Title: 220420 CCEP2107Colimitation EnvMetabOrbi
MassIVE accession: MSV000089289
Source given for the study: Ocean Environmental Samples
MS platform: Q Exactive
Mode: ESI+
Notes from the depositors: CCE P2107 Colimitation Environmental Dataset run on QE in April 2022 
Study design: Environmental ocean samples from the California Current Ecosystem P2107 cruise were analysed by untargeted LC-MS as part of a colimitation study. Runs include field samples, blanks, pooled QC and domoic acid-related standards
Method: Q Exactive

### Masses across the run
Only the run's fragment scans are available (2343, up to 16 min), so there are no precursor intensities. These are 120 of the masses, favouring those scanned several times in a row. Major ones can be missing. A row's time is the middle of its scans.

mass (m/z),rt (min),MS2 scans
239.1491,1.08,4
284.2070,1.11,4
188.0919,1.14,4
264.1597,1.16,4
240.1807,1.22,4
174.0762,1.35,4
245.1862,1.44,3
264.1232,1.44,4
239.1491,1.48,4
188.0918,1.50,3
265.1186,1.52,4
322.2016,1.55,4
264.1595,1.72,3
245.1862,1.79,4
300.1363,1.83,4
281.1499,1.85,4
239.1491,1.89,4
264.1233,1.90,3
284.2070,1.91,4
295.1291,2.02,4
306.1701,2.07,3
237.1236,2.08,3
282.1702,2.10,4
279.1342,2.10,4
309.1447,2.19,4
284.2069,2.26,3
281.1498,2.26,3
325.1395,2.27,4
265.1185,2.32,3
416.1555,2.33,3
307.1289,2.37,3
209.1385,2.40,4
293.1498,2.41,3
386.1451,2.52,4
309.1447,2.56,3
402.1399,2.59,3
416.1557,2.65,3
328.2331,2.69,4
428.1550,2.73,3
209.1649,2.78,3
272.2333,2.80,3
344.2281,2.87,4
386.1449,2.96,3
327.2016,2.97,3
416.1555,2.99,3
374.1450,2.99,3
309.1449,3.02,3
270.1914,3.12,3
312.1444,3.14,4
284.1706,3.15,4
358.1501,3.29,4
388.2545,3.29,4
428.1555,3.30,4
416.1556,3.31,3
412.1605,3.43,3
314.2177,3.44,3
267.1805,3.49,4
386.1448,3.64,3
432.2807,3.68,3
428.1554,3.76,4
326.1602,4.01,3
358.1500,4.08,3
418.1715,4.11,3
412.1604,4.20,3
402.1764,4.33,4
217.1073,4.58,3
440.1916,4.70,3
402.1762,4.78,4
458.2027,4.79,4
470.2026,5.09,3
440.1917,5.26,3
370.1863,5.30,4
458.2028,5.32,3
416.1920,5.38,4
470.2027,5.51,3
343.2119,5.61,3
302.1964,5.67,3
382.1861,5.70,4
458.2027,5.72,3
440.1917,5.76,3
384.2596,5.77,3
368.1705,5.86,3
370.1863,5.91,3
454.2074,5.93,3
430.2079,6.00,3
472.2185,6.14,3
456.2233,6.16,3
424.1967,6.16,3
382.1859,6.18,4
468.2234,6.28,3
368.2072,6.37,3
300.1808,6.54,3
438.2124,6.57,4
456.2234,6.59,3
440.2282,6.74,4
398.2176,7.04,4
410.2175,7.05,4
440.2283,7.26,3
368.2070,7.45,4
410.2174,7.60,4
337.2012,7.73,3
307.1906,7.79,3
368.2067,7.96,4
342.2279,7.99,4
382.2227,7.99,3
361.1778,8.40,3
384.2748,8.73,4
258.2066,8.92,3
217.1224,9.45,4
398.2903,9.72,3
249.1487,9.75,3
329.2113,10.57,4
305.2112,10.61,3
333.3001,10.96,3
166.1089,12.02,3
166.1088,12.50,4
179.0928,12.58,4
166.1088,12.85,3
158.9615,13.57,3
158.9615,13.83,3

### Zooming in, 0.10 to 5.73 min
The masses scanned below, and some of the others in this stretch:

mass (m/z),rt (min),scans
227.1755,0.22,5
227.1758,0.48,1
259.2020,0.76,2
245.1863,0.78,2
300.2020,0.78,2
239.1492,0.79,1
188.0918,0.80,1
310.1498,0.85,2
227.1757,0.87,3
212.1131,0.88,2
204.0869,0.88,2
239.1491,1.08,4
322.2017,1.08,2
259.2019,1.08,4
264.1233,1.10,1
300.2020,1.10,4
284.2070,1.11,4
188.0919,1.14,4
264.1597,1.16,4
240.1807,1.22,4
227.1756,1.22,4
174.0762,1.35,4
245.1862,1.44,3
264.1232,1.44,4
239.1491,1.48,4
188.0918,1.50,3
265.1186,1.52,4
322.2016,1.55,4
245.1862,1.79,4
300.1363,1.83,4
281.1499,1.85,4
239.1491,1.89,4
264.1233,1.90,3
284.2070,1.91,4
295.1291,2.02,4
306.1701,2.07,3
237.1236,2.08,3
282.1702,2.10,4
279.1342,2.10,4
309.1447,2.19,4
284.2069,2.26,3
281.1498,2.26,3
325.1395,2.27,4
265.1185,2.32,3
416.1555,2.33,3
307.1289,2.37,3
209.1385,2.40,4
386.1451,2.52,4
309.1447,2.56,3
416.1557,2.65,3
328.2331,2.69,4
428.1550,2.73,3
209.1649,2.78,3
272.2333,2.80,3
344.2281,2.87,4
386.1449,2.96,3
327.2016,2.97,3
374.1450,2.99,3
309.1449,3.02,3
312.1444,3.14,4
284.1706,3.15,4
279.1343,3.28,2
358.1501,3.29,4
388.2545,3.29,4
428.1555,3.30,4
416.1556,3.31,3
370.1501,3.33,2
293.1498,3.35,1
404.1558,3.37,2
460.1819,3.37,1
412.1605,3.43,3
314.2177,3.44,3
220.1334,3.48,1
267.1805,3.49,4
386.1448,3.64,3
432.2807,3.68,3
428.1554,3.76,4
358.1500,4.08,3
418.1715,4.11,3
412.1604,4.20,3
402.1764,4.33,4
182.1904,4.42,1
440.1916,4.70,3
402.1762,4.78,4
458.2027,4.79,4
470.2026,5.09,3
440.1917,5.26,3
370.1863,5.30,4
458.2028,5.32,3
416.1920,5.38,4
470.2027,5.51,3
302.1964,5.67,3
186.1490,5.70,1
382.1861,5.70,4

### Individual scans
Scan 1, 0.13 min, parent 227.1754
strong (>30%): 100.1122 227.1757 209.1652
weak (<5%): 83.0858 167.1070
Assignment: Ion formula C12H23N2O2+; adduct and structure open. Estimated probability 1.00.
Peak formulas, by exact mass:
  227.1757 = precursor
  209.1652 = C12H21N2O+
  100.1122 = C6H14N+
  83.0858 = C6H11+

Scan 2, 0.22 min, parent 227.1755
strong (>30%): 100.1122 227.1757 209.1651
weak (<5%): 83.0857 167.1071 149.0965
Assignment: Ion formula C12H23N2O2+; adduct and structure open. Estimated probability 1.00.
Peak formulas, by exact mass:
  227.1757 = precursor
  209.1651 = C12H21N2O+
  167.1071 = C10H15O2+
  100.1122 = C6H14N+
  83.0857 = C6H11+

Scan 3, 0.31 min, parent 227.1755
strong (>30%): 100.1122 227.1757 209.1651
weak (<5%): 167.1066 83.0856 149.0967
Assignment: Ion formula C12H23N2O2+; adduct and structure open. Estimated probability 1.00.
Peak formulas, by exact mass:
  227.1757 = precursor
  209.1651 = C12H21N2O+
  167.1066 = C10H15O2+
  100.1122 = C6H14N+
  83.0856 = C6H11+

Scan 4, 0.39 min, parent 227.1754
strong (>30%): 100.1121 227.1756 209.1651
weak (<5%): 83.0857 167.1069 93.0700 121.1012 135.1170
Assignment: Ion formula C12H23N2O2+; adduct and structure open. Estimated probability 1.00.
Peak formulas, by exact mass:
  227.1756 = precursor
  209.1651 = C12H21N2O+
  100.1121 = C6H14N+
  83.0857 = C6H11+

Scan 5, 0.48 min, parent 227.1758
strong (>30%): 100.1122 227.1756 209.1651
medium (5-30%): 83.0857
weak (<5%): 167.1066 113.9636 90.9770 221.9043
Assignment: Ion formula C12H23N2O2+; adduct and structure open. Estimated probability 1.00.
Peak formulas, by exact mass:
  227.1756 = precursor
  209.1651 = C12H21N2O+
  100.1122 = C6H14N+
  83.0857 = C6H11+

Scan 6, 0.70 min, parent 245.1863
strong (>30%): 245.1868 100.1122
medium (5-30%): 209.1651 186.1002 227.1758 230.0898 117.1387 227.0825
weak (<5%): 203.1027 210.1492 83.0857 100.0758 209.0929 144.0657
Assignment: C12H25N2O3+; most likely C12H24N2O3 as [M+H]+. No structure assigned. Estimated probability 0.96.
Ranked candidates for C12H24N2O3 [M+H]+:
  6-(6-aminohexylamino)-6-oxohexanoic acid, NCCCCCCNC(=O)CCCCC(=O)O (in silico) 22%
  none of these 78%
Peak formulas, by exact mass:
  245.1868 = precursor
  227.1758 = C12H23N2O2+
  210.1492 = C12H20NO2+
  209.1651 = C12H21N2O+
  117.1387 = C6H17N2+
  100.1122 = C6H14N+
  100.0758 = C5H10NO+
  83.0857 = C6H11+

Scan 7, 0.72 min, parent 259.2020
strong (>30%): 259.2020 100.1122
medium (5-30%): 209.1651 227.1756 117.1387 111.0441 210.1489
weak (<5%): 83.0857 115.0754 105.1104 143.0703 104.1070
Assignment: C13H27N2O3+; most likely C13H26N2O3 as [M+H]+. No structure assigned. Estimated probability 0.99. Likely class: Fatty Acyls.
Ranked candidates for C13H26N2O3 [M+H]+:
  methyl 6-(6-aminohexylamino)-6-oxohexanoate, COC(=O)CCCCC(=O)NCCCCCCN 45%
  7-(6-aminohexylamino)-7-oxoheptanoic acid, NCCCCCCNC(=O)CCCCCC(=O)O 18%
  none of these 37%
Peak formulas, by exact mass:
  259.2020 = precursor
  227.1756 = C12H23N2O2+
  210.1489 = C12H20NO2+
  209.1651 = C12H21N2O+
  117.1387 = C6H17N2+
  111.0441 = C6H7O2+
  100.1122 = C6H14N+

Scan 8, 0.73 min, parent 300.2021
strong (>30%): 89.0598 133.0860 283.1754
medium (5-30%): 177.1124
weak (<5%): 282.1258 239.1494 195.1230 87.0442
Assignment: Hexaethylene glycol, OCCOCCOCCOCCOCCOCCO; C12H26O7, [M+NH4]+. No standard was run. Estimated probability 0.94. Likely class: Organooxygen compounds.
Ranked candidates for C12H26O7 [M+NH4]+:
  Hexaethylene glycol, OCCOCCOCCOCCOCCOCCO 94%
  none of these 6%
Peak formulas, by exact mass:
  283.1754 = C12H27O7+
  133.0860 = C6H13O3+ (piece *CCOCCOCCO)
  89.0598 = C4H9O2+ (piece *CCOCCO)

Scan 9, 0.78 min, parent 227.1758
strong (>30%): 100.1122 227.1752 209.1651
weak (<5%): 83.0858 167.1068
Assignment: Ion formula C12H23N2O2+; adduct and structure open. Estimated probability 1.00.
Peak formulas, by exact mass:
  227.1752 = precursor
  209.1651 = C12H21N2O+
  100.1122 = C6H14N+
  83.0858 = C6H11+

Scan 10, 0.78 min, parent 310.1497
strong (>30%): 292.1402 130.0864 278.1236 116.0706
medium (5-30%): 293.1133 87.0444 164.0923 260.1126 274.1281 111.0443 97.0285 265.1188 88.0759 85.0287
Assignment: Ion formula C12H24NO8+; adduct and structure open. Estimated probability 1.00.
Peak formulas, by exact mass:
  292.1402 = C12H22NO7+
  278.1236 = C11H20NO7+
  274.1281 = C12H20NO6+
  260.1126 = C11H18NO6+
  164.0923 = C6H14NO4+
  130.0864 = C6H12NO2+
  116.0706 = C5H10NO2+
  111.0443 = C6H7O2+
  97.0285 = C5H5O2+
  88.0759 = C4H10NO+
  87.0444 = C4H7O2+
  85.0287 = C4H5O2+

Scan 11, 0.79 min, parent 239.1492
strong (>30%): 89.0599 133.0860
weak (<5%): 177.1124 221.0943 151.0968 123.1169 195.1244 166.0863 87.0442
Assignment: Ion formula C10H23O6+; adduct and structure open. Estimated probability 1.00. Likely class: Organooxygen compounds. May be an in-source fragment.
Peak formulas, by exact mass:
  133.0860 = C6H13O3+
  89.0599 = C4H9O2+

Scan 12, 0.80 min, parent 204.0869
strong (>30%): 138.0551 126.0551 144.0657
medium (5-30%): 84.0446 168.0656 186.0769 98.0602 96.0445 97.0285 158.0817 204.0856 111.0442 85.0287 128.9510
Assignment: Ion formula C8H14NO5+; adduct and structure open. Estimated probability 1.00. Likely class: Organooxygen compounds. May be an in-source fragment.
Peak formulas, by exact mass:
  204.0856 = precursor
  186.0769 = C8H12NO4+
  168.0656 = C8H10NO3+
  158.0817 = C7H12NO3+
  144.0657 = C6H10NO3+
  138.0551 = C7H8NO2+
  126.0551 = C6H8NO2+
  111.0442 = C6H7O2+
  98.0602 = C5H8NO+
  97.0285 = C5H5O2+
  96.0445 = C5H6NO+
  85.0287 = C4H5O2+
  84.0446 = C4H6NO+

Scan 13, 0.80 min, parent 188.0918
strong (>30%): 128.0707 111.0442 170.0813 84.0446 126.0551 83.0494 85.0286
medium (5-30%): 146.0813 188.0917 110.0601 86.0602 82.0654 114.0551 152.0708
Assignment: Ion formula C8H14NO4+; adduct and structure open. Estimated probability 1.00. Likely class: Organooxygen compounds.
Peak formulas, by exact mass:
  188.0917 = precursor
  170.0813 = C8H12NO3+
  152.0708 = C8H10NO2+
  146.0813 = C6H12NO3+
  128.0707 = C6H10NO2+
  126.0551 = C6H8NO2+
  114.0551 = C5H8NO2+
  111.0442 = C6H7O2+
  110.0601 = C6H8NO+
  86.0602 = C4H8NO+
  85.0286 = C4H5O2+
  84.0446 = C4H6NO+
  83.0494 = C5H7O+
  82.0654 = C5H8N+

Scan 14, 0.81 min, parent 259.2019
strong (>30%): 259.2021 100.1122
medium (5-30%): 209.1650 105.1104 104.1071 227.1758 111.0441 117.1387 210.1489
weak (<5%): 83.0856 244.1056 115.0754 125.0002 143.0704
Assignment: C13H27N2O3+; most likely C13H26N2O3 as [M+H]+. No structure assigned. Estimated probability 0.96. Likely class: Fatty Acyls.
Ranked candidates for C13H26N2O3 [M+H]+:
  methyl 6-(6-aminohexylamino)-6-oxohexanoate, COC(=O)CCCCC(=O)NCCCCCCN 45%
  7-(6-aminohexylamino)-7-oxoheptanoic acid, NCCCCCCNC(=O)CCCCCC(=O)O 18%
  none of these 37%
Peak formulas, by exact mass:
  259.2021 = precursor
  227.1758 = C12H23N2O2+
  210.1489 = C12H20NO2+
  209.1650 = C12H21N2O+
  117.1387 = C6H17N2+
  111.0441 = C6H7O2+
  104.1071 = C5H14NO+
  100.1122 = C6H14N+

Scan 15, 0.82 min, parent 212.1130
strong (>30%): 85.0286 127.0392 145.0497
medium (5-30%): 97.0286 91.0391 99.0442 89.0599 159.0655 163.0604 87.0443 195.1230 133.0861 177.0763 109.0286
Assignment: C7H18NO6+; most likely C7H14O6 as [M+NH4]+. No structure assigned. Estimated probability 0.99.
Peak formulas, by exact mass:
  177.0763 = C7H13O5+
  163.0604 = C6H11O5+
  159.0655 = C7H11O4+
  145.0497 = C6H9O4+
  133.0861 = C6H13O3+
  127.0392 = C6H7O3+
  109.0286 = C6H5O2+
  99.0442 = C5H7O2+
  97.0286 = C5H5O2+
  91.0391 = C3H7O3+
  89.0599 = C4H9O2+
  87.0443 = C4H7O2+
  85.0286 = C4H5O2+

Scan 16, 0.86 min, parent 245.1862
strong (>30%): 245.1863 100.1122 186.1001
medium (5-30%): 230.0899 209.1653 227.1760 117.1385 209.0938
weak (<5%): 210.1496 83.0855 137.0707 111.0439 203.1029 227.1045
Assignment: C12H25N2O3+; most likely C12H24N2O3 as [M+H]+. No structure assigned. Estimated probability 0.81.
Peak formulas, by exact mass:
  245.1863 = precursor
  227.1760 = C12H23N2O2+
  210.1496 = C12H20NO2+
  209.1653 = C12H21N2O+
  117.1385 = C6H17N2+
  100.1122 = C6H14N+
  83.0855 = C6H11+

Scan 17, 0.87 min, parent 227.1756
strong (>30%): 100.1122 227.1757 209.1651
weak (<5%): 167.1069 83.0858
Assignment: Ion formula C12H23N2O2+; adduct and structure open. Estimated probability 1.00.
Peak formulas, by exact mass:
  227.1757 = precursor
  209.1651 = C12H21N2O+
  167.1069 = C10H15O2+
  100.1122 = C6H14N+

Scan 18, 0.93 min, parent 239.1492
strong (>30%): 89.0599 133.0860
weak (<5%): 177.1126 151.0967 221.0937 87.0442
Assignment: Ion formula C10H23O6+; adduct and structure open. Estimated probability 1.00. Likely class: Organooxygen compounds.
Peak formulas, by exact mass:
  177.1126 = C8H17O4+
  133.0860 = C6H13O3+
  89.0599 = C4H9O2+

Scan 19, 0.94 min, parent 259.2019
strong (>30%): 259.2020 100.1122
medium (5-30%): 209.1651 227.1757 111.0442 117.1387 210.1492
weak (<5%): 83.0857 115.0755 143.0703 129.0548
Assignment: C13H27N2O3+; most likely C13H26N2O3 as [M+H]+. No structure assigned. Estimated probability 0.99. Likely class: Fatty Acyls.
Ranked candidates for C13H26N2O3 [M+H]+:
  methyl 6-(6-aminohexylamino)-6-oxohexanoate, COC(=O)CCCCC(=O)NCCCCCCN 45%
  7-(6-aminohexylamino)-7-oxoheptanoic acid, NCCCCCCNC(=O)CCCCCC(=O)O 18%
  none of these 37%
Peak formulas, by exact mass:
  259.2020 = precursor
  227.1757 = C12H23N2O2+
  210.1492 = C12H20NO2+
  209.1651 = C12H21N2O+
  117.1387 = C6H17N2+
  111.0442 = C6H7O2+
  100.1122 = C6H14N+
  83.0857 = C6H11+

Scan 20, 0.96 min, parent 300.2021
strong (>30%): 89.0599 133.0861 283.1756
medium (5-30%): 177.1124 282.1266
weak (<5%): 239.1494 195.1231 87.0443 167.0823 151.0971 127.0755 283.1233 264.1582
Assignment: Hexaethylene glycol, OCCOCCOCCOCCOCCOCCO; C12H26O7, [M+NH4]+. No standard was run. Estimated probability 0.94. Likely class: Organooxygen compounds.
Ranked candidates for C12H26O7 [M+NH4]+:
  Hexaethylene glycol, OCCOCCOCCOCCOCCOCCO 94%
  none of these 6%
Peak formulas, by exact mass:
  283.1756 = C12H27O7+
  239.1494 = C10H23O6+ (piece *OCCOCCOCCOCCOCCO)
  133.0861 = C6H13O3+ (piece *CCOCCOCCO)
  89.0599 = C4H9O2+ (piece *CCOCCO)

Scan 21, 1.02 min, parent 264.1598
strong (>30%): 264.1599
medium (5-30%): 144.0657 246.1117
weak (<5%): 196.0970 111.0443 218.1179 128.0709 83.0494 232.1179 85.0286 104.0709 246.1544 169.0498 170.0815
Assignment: Ion formula C15H22NO3+; adduct and structure open. Estimated probability 0.95.
Peak formulas, by exact mass:
  264.1599 = precursor
  218.1179 = C13H16NO2+
  196.0970 = C10H14NO3+
  170.0815 = C8H12NO3+
  144.0657 = C6H10NO3+
  128.0709 = C6H10NO2+
  111.0443 = C6H7O2+
  104.0709 = C4H10NO2+
  85.0286 = C4H5O2+
  83.0494 = C5H7O+

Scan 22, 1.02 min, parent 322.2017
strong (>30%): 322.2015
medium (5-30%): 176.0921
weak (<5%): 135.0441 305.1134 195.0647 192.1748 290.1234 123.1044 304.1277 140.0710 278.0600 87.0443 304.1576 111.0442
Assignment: Ion formula C18H28NO4+; adduct and structure open. Estimated probability 0.99.
Peak formulas, by exact mass:
  322.2015 = precursor
  195.0647 = C10H11O4+
  192.1748 = C13H22N+
  176.0921 = C7H14NO4+
  140.0710 = C7H10NO2+
  135.0441 = C8H7O2+
  111.0442 = C6H7O2+
  87.0443 = C4H7O2+

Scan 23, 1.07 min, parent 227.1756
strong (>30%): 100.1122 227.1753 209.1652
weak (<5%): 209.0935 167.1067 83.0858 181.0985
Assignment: Ion formula C12H23N2O2+; adduct and structure open. Estimated probability 1.00.
Peak formulas, by exact mass:
  227.1753 = precursor
  209.1652 = C12H21N2O+
  167.1067 = C10H15O2+
  100.1122 = C6H14N+

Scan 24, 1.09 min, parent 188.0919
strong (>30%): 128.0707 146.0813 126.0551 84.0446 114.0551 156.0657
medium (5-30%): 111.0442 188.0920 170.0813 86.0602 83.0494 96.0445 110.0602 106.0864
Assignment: Ion formula C8H14NO4+; adduct and structure open. Estimated probability 1.00. Likely class: Organooxygen compounds.
Peak formulas, by exact mass:
  188.0920 = precursor
  170.0813 = C8H12NO3+
  156.0657 = C7H10NO3+
  146.0813 = C6H12NO3+
  128.0707 = C6H10NO2+
  126.0551 = C6H8NO2+
  114.0551 = C5H8NO2+
  111.0442 = C6H7O2+
  110.0602 = C6H8NO+
  106.0864 = C4H12NO2+
  96.0445 = C5H6NO+
  86.0602 = C4H8NO+
  84.0446 = C4H6NO+
  83.0494 = C5H7O+

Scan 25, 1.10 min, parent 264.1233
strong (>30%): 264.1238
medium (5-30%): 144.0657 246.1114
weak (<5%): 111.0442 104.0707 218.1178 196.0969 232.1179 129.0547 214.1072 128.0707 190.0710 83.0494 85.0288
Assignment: Ion formula C14H18NO4+; adduct and structure open. Estimated probability 1.00.
Peak formulas, by exact mass:
  264.1238 = precursor
  218.1178 = C13H16NO2+
  214.1072 = C10H16NO4+
  196.0969 = C10H14NO3+
  144.0657 = C6H10NO3+
  129.0547 = C6H9O3+
  128.0707 = C6H10NO2+
  111.0442 = C6H7O2+
  104.0707 = C4H10NO2+
  85.0288 = C4H5O2+
  83.0494 = C5H7O+

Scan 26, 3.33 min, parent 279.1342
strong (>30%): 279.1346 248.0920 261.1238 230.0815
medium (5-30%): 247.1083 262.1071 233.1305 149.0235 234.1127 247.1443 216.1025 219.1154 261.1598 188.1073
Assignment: Ion formula C14H19N2O4+; adduct and structure open. Estimated probability 0.95.
Peak formulas, by exact mass:
  279.1346 = precursor
  262.1071 = C14H16NO4+
  261.1238 = C14H17N2O3+
  248.0920 = C13H14NO4+
  247.1083 = C13H15N2O3+
  234.1127 = C13H16NO3+
  230.0815 = C13H12NO3+
  216.1025 = C13H14NO2+
  188.1073 = C12H14NO+
  149.0235 = C8H5O3+

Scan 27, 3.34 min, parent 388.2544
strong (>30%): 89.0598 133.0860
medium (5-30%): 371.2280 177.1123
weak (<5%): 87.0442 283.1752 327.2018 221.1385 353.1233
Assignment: Octaethylene glycol, OCCOCCOCCOCCOCCOCCOCCOCCO; C16H34O9, [M+NH4]+. No standard was run. Estimated probability 0.91. Likely class: Organooxygen compounds.
Ranked candidates for C16H34O9 [M+NH4]+:
  Octaethylene glycol, OCCOCCOCCOCCOCCOCCOCCOCCO 91%
  none of these 9%
Peak formulas, by exact mass:
  371.2280 = C16H35O9+
  177.1123 = C8H17O4+ (piece *CCOCCOCCOCCO)
  133.0860 = C6H13O3+ (piece *CCOCCOCCO)
  89.0598 = C4H9O2+ (piece *CCOCCO)
  87.0442 = C4H7O2+

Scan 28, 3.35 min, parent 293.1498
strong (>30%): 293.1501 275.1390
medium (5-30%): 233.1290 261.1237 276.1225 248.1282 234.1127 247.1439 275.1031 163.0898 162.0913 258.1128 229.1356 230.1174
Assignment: Ion formula C15H21N2O4+; adduct and structure open. Estimated probability 1.00.
Peak formulas, by exact mass:
  293.1501 = precursor
  276.1225 = C15H18NO4+
  275.1390 = C15H19N2O3+
  261.1237 = C14H17N2O3+
  258.1128 = C15H16NO3+
  248.1282 = C14H18NO3+
  247.1439 = C14H19N2O2+
  234.1127 = C13H16NO3+
  233.1290 = C13H17N2O2+
  230.1174 = C14H16NO2+
  162.0913 = C10H12NO+

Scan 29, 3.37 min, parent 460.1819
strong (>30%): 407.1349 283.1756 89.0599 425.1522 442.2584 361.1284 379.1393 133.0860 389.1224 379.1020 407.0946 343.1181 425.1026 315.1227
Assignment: Ion formula C20H30NO11+; adduct and structure open. Estimated probability 0.98.
Peak formulas, by exact mass:
  407.1349 = C20H23O9+
  389.1224 = C20H21O8+
  379.1393 = C19H23O8+
  379.1020 = C18H19O9+
  361.1284 = C19H21O7+
  343.1181 = C19H19O6+
  315.1227 = C18H19O5+
  133.0860 = C6H13O3+
  89.0599 = C4H9O2+

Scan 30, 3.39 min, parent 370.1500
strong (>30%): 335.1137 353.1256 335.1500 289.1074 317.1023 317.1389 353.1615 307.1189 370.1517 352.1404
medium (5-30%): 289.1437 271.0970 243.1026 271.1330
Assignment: Ion formula C17H24NO8+; adduct and structure open. Estimated probability 0.99.
Peak formulas, by exact mass:
  370.1517 = precursor
  352.1404 = C17H22NO7+
  335.1137 = C17H19O7+
  317.1023 = C17H17O6+
  307.1189 = C16H19O6+
  289.1074 = C16H17O5+
  271.0970 = C16H15O4+
  243.1026 = C15H15O3+

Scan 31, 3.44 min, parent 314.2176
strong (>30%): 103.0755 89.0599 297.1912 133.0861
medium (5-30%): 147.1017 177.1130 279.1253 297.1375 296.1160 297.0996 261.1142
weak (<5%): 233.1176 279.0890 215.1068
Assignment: C13H32NO7+; most likely C13H28O7 as [M+NH4]+. No structure assigned. Estimated probability 1.00.
Ranked candidates for C13H28O7 [M+NH4]+:
  hexaethylene glycol monomethyl ether, COCCOCCOCCOCCOCCOCCO 46%
  none of these 54%
Peak formulas, by exact mass:
  297.1912 = C13H29O7+
  147.1017 = C7H15O3+
  133.0861 = C6H13O3+
  103.0755 = C5H11O2+
  89.0599 = C4H9O2+

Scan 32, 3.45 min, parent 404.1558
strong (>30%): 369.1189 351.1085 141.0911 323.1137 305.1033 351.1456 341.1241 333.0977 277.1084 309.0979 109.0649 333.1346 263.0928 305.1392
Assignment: C17H26NO10+; most likely C17H22O10 as [M+NH4]+. No structure assigned. Estimated probability 0.92.
Peak formulas, by exact mass:
  369.1189 = C17H21O9+
  351.1085 = C17H19O8+
  341.1241 = C16H21O8+
  333.0977 = C17H17O7+
  323.1137 = C16H19O7+
  309.0979 = C15H17O7+
  141.0911 = C8H13O2+
  109.0649 = C7H9O+

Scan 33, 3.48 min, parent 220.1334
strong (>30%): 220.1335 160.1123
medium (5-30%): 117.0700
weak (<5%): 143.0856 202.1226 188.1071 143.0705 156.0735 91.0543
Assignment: Ion formula C13H18NO2+; adduct and structure open. Estimated probability 0.99.
Ranked candidates for C13H17NO2 [M+H]+:
  methyl (2S,5R)-5-benzylpyrrolidine-2-carboxylate, COC(=O)C1CCC(Cc2ccccc2)N1 30%
  methyl 6-phenylpiperidine-2-carboxylate, COC(=O)C1CCCC(c2ccccc2)N1 3%
  none of these 67%
Peak formulas, by exact mass:
  220.1335 = precursor
  160.1123 = C11H14N+
  143.0856 = C11H11+
  117.0700 = C9H9+

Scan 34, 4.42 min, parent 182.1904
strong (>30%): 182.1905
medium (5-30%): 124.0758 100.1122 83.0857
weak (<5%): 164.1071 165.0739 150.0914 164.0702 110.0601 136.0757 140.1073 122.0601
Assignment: Ion formula C12H24N+; adduct and structure open.

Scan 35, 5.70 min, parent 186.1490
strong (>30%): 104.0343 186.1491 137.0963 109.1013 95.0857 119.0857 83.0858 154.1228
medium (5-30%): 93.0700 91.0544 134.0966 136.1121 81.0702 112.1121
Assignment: Ion formula C10H20NO2+; adduct and structure open. Estimated probability 1.00.
Peak formulas, by exact mass:
  186.1491 = precursor
  154.1228 = C9H16NO+
  137.0963 = C9H13O+
  136.1121 = C9H14N+
  134.0966 = C9H12N+
  119.0857 = C9H11+
  112.1121 = C7H14N+
  109.1013 = C8H13+
  95.0857 = C7H11+
  93.0700 = C7H9+
  91.0544 = C7H7+
  83.0858 = C6H11+
  81.0702 = C6H9+

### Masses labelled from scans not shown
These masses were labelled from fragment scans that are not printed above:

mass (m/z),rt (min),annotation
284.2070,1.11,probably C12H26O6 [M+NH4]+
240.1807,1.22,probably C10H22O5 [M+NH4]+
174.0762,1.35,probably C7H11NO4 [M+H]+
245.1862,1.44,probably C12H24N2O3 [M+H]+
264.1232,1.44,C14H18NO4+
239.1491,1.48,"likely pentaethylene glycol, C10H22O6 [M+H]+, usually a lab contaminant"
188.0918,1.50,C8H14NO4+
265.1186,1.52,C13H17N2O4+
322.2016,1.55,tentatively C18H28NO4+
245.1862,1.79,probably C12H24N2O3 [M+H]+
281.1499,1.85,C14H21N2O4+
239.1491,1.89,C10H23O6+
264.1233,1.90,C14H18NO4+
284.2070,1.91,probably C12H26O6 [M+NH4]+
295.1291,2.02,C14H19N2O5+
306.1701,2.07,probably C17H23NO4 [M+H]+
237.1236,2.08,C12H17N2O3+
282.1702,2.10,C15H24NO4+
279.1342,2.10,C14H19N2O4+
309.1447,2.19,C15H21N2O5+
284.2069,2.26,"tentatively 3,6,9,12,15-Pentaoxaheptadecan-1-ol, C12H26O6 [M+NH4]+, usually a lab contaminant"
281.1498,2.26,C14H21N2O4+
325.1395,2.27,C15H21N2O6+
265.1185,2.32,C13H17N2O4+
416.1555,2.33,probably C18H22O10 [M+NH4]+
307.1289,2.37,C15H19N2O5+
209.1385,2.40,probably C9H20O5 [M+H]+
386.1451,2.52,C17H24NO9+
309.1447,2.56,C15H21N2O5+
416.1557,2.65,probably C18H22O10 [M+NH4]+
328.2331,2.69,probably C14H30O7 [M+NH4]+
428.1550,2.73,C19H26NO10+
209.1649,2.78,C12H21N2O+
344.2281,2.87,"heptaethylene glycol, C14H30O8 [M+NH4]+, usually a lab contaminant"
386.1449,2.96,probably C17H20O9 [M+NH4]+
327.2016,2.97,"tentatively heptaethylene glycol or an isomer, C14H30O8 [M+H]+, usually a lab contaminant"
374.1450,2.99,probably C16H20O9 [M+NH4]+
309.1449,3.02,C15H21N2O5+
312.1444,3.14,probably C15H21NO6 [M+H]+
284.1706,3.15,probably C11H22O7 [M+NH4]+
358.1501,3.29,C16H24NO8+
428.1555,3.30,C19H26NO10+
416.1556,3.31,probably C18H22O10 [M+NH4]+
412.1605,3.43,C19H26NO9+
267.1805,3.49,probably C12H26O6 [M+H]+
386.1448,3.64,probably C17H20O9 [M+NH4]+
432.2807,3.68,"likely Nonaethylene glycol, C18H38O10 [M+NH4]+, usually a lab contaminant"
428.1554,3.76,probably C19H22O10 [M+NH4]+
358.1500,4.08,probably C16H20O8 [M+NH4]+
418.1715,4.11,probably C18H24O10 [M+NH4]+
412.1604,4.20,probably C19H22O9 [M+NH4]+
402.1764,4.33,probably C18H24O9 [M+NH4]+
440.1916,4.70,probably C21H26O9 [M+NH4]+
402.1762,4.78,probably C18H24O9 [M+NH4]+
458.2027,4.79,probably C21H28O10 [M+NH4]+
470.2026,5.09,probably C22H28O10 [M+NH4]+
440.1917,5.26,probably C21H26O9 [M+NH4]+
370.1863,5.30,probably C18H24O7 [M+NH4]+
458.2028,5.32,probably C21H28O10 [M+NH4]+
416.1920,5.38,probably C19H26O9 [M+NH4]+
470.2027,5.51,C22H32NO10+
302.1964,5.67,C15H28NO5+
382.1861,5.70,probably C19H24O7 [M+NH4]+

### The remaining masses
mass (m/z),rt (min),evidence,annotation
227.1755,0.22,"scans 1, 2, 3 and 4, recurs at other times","C12H23N2O2+ (perhaps background, or a peak's tail)"
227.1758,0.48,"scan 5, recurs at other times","C12H23N2O2+ (perhaps background, or a peak's tail)"
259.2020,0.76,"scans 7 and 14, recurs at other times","probably C13H26N2O3 [M+H]+ (perhaps background, or a peak's tail)"
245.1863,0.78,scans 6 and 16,probably C12H24N2O3 [M+H]+
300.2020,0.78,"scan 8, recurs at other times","Hexaethylene glycol, C12H26O7 [M+NH4]+, usually a lab contaminant (perhaps background, or a peak's tail)"
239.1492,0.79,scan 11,C10H23O6+
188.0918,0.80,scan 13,C8H14NO4+
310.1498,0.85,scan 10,C12H24NO8+
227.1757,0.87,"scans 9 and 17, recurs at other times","C12H23N2O2+ (perhaps background, or a peak's tail)"
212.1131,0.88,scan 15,probably C7H14O6 [M+NH4]+
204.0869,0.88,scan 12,C8H14NO5+
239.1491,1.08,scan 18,C10H23O6+
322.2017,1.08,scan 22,C18H28NO4+
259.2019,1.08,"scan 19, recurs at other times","probably C13H26N2O3 [M+H]+ (perhaps background, or a peak's tail)"
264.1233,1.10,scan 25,C14H18NO4+
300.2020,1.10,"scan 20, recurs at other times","Hexaethylene glycol, C12H26O7 [M+NH4]+, usually a lab contaminant (perhaps background, or a peak's tail)"
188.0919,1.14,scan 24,C8H14NO4+
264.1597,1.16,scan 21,C15H22NO3+
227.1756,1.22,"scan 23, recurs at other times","C12H23N2O2+ (perhaps background, or a peak's tail)"
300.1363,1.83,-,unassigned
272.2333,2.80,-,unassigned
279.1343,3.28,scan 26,C14H19N2O4+
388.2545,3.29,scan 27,"Octaethylene glycol, C16H34O9 [M+NH4]+, usually a lab contaminant"
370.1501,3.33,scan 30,C17H24NO8+
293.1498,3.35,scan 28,C15H21N2O4+
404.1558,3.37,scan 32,probably C17H22O10 [M+NH4]+
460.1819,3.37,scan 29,C20H30NO11+
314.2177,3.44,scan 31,"probably C13H28O7 [M+NH4]+, in a PEG-type series, so probably a contaminant"
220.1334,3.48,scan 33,C13H18NO2+
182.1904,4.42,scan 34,probably C12H24N+
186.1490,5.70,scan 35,C10H20NO2+